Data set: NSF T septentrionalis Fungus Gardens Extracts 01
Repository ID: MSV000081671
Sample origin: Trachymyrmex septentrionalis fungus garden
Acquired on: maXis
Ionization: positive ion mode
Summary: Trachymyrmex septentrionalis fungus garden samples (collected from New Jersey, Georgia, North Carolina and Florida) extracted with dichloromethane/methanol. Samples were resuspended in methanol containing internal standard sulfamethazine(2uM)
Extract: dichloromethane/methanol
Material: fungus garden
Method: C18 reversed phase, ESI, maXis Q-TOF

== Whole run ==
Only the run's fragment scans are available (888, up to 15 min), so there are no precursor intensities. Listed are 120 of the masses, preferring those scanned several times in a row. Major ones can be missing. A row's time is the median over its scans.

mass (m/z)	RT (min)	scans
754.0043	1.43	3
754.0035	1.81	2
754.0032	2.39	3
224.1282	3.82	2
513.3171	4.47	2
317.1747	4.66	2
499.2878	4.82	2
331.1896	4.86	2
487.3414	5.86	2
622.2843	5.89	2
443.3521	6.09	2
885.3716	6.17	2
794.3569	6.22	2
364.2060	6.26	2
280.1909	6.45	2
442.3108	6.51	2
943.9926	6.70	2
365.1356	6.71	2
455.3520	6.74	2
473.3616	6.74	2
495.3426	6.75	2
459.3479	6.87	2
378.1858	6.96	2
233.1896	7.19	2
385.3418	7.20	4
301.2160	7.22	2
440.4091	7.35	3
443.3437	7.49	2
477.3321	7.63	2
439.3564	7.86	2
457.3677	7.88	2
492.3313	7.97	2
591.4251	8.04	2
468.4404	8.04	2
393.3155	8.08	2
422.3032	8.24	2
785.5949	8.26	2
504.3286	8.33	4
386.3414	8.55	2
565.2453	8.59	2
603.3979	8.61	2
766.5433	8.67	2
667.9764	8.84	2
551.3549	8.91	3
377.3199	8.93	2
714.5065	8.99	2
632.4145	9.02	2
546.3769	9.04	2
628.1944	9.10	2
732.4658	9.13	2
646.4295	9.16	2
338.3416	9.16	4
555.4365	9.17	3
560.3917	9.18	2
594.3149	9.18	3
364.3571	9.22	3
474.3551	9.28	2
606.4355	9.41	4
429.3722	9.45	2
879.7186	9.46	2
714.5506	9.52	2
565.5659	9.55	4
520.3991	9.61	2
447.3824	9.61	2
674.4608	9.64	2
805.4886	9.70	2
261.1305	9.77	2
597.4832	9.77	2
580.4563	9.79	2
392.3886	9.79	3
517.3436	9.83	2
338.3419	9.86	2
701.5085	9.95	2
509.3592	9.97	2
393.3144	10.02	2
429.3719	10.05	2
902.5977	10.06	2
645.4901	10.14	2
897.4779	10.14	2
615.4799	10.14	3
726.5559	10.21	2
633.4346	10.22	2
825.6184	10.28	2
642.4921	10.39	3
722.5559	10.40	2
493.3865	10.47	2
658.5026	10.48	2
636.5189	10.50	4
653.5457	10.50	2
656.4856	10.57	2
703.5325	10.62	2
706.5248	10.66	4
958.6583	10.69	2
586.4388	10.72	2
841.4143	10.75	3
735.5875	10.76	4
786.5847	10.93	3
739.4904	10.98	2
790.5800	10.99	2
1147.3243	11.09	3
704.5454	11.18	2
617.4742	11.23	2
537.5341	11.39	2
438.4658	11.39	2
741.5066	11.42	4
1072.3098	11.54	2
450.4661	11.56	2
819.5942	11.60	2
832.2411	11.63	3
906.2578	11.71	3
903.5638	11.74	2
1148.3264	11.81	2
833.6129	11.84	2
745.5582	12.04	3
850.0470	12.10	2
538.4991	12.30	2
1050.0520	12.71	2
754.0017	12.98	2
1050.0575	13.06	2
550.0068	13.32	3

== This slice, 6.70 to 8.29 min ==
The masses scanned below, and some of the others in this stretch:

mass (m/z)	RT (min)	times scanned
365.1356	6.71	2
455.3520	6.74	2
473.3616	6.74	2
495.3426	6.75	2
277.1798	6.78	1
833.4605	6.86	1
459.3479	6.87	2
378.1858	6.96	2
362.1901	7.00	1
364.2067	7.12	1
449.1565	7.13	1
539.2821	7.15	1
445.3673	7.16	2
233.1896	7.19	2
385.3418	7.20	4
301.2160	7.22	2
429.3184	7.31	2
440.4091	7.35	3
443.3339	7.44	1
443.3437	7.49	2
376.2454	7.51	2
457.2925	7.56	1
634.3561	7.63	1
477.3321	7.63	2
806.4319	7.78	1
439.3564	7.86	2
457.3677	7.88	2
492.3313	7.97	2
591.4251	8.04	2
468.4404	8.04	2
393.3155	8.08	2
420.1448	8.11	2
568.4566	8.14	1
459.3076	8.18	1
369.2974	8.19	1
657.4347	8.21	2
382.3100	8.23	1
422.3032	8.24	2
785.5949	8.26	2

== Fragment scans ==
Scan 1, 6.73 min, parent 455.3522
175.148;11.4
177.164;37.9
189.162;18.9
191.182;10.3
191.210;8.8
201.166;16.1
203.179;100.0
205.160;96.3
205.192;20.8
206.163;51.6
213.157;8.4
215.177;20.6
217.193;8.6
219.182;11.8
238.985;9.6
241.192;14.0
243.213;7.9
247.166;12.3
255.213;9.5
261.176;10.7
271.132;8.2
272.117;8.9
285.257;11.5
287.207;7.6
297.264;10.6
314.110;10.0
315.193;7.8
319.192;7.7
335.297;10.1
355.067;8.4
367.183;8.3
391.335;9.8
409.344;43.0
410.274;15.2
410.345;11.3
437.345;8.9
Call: The ion is C30H47O3+. This scan alone may not settle the call.

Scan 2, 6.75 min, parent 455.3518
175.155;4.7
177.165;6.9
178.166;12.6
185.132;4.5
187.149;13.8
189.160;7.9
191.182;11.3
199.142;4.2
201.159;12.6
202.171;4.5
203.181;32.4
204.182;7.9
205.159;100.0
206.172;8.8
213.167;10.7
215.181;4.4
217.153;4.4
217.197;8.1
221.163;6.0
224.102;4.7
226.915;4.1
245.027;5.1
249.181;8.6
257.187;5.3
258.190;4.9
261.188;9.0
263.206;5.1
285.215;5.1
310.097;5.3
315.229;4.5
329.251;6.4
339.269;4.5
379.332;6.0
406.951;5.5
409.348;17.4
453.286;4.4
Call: The ion is C30H47O3+. Class: Prenol lipids.
Fragment ions:
185.132 C14H17+
187.149 C14H19+
205.159 C14H21O+
339.269 C24H35O+
409.348 C29H45O+ (CH2O2 lost)

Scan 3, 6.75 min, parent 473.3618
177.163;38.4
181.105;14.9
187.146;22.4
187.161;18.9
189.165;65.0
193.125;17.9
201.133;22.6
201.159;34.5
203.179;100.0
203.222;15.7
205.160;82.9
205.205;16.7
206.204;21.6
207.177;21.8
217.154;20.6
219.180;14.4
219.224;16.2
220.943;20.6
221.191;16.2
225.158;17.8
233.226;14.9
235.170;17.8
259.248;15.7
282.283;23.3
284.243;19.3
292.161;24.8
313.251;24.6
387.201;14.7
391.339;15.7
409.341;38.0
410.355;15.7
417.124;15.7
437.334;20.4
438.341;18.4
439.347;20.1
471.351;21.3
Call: The ion is C30H49O4+. Some main peaks are unassigned, so the spectrum may be mixed.

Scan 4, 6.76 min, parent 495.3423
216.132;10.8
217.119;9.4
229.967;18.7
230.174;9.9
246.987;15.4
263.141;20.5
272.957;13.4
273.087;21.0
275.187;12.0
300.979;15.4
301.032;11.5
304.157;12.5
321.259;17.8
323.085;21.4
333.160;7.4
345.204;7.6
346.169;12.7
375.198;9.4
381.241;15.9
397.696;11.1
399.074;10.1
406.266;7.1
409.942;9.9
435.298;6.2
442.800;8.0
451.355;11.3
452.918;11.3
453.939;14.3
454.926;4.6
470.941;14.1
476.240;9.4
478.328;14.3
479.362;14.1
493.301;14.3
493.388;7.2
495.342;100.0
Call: Tentative composition C30H48NaO4+. This scan alone may not settle the call. Some main peaks are unassigned, so the spectrum may be mixed.

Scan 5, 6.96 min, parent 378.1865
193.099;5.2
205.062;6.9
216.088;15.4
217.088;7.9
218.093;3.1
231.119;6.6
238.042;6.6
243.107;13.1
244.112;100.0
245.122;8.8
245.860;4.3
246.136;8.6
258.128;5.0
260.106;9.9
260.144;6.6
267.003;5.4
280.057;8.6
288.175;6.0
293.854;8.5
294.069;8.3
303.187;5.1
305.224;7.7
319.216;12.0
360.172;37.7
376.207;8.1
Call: Tentative composition C27H24NO+. This scan alone may not settle the call.
Fragment ions:
244.112 C18H14N+
258.128 C19H16N+
260.106 C18H14NO+
260.144 C19H18N+

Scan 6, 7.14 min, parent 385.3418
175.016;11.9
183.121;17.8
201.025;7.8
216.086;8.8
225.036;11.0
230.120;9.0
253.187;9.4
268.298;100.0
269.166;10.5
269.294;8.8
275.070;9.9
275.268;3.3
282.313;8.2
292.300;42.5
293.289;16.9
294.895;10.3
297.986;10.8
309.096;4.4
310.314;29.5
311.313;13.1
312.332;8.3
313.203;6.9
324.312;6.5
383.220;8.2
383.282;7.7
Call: Tentative composition C22H45N2O3+.

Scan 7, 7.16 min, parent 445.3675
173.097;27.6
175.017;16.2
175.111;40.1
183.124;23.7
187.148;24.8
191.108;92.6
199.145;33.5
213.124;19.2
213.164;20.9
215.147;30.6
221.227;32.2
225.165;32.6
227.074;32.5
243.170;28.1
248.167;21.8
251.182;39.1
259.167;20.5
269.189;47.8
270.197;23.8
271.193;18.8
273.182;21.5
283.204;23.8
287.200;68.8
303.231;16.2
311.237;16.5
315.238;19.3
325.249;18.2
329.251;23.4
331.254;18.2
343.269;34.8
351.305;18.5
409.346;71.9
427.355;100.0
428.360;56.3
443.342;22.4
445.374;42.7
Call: The ion is C29H49O3+.

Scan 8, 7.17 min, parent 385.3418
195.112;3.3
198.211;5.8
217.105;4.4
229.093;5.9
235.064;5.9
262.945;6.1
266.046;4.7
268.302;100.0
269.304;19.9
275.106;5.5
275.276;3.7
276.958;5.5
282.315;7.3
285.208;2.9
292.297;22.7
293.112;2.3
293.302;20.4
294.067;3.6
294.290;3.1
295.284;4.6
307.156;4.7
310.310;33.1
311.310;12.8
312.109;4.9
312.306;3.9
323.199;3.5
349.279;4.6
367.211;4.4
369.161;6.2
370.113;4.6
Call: Tentative composition C22H45N2O3+. This scan alone may not settle the call.

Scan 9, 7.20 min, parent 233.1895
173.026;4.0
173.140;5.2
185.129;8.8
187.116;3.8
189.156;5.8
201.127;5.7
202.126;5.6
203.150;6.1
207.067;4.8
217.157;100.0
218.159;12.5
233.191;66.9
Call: The ion is C16H25O+. This scan alone may not settle the call.

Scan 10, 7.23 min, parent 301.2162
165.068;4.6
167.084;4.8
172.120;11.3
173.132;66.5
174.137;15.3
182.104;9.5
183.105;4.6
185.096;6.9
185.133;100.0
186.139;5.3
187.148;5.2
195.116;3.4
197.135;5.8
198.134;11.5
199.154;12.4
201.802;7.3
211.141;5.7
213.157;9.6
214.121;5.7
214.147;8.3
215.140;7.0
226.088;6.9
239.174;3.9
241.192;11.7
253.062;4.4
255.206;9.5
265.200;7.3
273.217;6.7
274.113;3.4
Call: Ion C20H29O2+, likely [M+H]+ of C20H28O2; structure open. Class: Prenol lipids.
Fragment ions:
173.132 C13H17+
185.096 C13H13O+
185.133 C14H17+
187.148 C14H19+

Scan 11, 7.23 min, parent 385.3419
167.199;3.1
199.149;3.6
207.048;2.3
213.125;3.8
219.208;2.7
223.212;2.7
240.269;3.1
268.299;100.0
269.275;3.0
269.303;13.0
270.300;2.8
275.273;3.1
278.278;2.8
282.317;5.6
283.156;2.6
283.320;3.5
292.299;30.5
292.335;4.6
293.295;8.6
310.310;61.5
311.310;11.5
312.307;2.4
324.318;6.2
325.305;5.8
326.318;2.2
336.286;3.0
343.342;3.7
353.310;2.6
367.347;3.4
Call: Tentative composition C22H45N2O3+. This scan alone may not settle the call.
Fragment ions:
268.299 C18H38N+
292.299 C20H38N+ (C2H7NO3 lost)
293.295 C19H37N2+ (C3H8O3 lost)
310.310 C20H40NO+ (C2H5NO2 lost)

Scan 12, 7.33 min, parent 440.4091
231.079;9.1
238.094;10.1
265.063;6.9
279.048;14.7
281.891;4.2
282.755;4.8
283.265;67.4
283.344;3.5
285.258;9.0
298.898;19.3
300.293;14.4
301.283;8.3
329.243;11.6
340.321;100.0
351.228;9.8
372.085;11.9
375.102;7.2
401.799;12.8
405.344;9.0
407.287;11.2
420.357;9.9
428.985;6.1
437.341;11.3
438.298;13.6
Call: Tentative composition C27H54NO3+.

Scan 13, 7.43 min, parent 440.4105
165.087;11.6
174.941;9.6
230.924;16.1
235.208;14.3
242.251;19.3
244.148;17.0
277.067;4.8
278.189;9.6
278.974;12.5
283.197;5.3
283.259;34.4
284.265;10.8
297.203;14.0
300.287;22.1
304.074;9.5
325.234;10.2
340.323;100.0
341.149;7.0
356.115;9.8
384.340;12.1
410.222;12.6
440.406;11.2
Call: Tentative composition C27H54NO3+. This scan alone may not settle the call. Some main peaks are unassigned, so the spectrum may be mixed.

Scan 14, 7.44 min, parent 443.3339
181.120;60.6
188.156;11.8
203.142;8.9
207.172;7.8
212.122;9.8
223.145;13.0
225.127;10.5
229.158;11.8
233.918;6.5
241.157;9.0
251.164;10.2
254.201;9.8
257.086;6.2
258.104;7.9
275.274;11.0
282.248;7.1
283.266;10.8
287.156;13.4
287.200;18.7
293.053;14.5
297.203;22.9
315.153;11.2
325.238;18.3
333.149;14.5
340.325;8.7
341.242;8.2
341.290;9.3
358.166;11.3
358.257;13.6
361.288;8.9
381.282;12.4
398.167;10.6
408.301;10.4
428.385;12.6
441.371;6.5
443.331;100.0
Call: No formula scored well. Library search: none.

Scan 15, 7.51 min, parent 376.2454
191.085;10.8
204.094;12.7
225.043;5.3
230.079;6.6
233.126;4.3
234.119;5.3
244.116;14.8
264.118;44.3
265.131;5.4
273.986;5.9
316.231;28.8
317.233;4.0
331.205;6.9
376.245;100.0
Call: Tentative composition C20H35NNaO4+. This scan alone may not settle the call.

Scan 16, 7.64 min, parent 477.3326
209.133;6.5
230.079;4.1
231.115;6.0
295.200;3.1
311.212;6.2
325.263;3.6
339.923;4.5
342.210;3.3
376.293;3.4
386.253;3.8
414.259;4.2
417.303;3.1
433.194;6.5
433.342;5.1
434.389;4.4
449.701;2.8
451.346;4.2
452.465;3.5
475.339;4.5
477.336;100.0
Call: The ion is C30H46NaO3+. This ion alone may not settle the call.

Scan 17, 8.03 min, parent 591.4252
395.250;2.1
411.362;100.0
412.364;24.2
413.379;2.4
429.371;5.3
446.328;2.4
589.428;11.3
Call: Ion C35H59O7+, likely [M+H]+ of C35H58O7; structure open.
Fragment ions:
411.362 C29H47O+
429.371 C29H49O2+
Candidates for C35H58O7 [M+H]+, with the chance of each:
0.47 CCC(CCC(C)C1CCC2C3C(=O)C=C4CC(OC5OC(CO)C(O)C(O)C5O)CCC4(C)C3CCC12C)C(C)C
0.53 other

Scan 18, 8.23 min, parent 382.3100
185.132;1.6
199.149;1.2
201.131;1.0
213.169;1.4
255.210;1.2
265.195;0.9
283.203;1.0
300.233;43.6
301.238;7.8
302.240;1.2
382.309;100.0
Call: [M+H]+ of C26H39NO; a weak lead is CC(C)c1ccc2c(c1)CCC1C(C)(C(=O)NC3CCCCC3)CCCC21C or something close to it. Class: Prenol lipids.
Fragment ions:
300.233 C20H30NO+ (C6H10 lost)
382.309 precursor
Candidates for C26H39NO [M+H]+, with the chance of each:
0.42 CC(C)c1ccc2c(c1)CCC1C(C)(C(=O)NC3CCCCC3)CCCC21C
0.17 C=C1CC23CCC4C(C)(C(=O)NC5CCCCC5)CCCC4(C)C2=CCC1C3
0.41 other

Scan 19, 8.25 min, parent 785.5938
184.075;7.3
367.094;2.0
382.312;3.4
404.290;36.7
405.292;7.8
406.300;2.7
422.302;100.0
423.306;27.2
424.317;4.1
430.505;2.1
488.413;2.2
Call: Appears at about the same time as scan 18, and the two masses fit one molecule, C26H39NO, as [M+H]+ there and [2M+Na]+ here. The ion is then C52H78N2NaO2+.
Fragment ions:
184.075 C12H10NO+
404.290 C26H39NNaO+
422.302 C26H41NNaO2+
424.317 C26H43NNaO2+

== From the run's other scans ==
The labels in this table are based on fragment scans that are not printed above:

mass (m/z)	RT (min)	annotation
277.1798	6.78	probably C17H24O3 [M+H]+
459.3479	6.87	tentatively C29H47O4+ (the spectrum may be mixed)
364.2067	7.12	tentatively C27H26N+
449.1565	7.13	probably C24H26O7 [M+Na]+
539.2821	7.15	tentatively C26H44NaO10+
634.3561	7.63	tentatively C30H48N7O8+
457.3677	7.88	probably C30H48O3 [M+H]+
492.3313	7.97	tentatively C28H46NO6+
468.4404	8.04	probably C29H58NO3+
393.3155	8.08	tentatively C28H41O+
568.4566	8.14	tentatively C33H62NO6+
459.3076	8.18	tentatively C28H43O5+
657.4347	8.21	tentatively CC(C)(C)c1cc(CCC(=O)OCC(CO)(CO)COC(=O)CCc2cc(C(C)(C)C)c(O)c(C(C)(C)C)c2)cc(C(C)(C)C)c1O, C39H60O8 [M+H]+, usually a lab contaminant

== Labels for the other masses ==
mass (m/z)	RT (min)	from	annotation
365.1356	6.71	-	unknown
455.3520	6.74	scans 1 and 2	probably C30H47O3+
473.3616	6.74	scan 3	probably C30H49O4+ (the spectrum may be mixed)
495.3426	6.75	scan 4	tentatively C30H48NaO4+ (the spectrum may be mixed)
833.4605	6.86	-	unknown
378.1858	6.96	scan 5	tentatively C27H24NO+
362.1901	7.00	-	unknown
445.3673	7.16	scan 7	probably C29H49O3+
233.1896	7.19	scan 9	probably C16H25O+
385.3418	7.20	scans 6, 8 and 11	tentatively C22H45N2O3+
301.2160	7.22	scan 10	probably C20H28O2 [M+H]+
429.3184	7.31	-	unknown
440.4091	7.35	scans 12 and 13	tentatively C27H54NO3+
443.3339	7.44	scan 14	unknown
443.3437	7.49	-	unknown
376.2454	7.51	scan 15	tentatively C20H35NNaO4+
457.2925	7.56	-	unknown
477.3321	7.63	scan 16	probably C30H46NaO3+
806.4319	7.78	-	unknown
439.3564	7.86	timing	probably [M+H-H2O]+ of the molecule that gives 457.3677 (C30H48O3)
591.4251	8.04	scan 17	probably C35H58O7 [M+H]+
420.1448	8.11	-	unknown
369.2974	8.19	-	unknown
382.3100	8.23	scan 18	tentatively CC(C)c1ccc2c(c1)CCC1C(C)(C(=O)NC3CCCCC3)CCCC21C or an isomer, C26H39NO [M+H]+
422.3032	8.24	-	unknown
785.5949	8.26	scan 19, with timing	probably [2M+Na]+ of the molecule that gives 382.3100 (C26H39NO)

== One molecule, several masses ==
- At 7.88 min, 2 masses probably come from one molecule, C30H48O3: 457.3677 [M+H]+ and 439.3564 [M+H-H2O]+.
- At 8.23 min, 2 masses probably come from one molecule, tentatively CC(C)c1ccc2c(c1)CCC1C(C)(C(=O)NC3CCCCC3)CCCC21C or an isomer (C26H39NO): 382.3100 [M+H]+ and 785.5949 [2M+Na]+.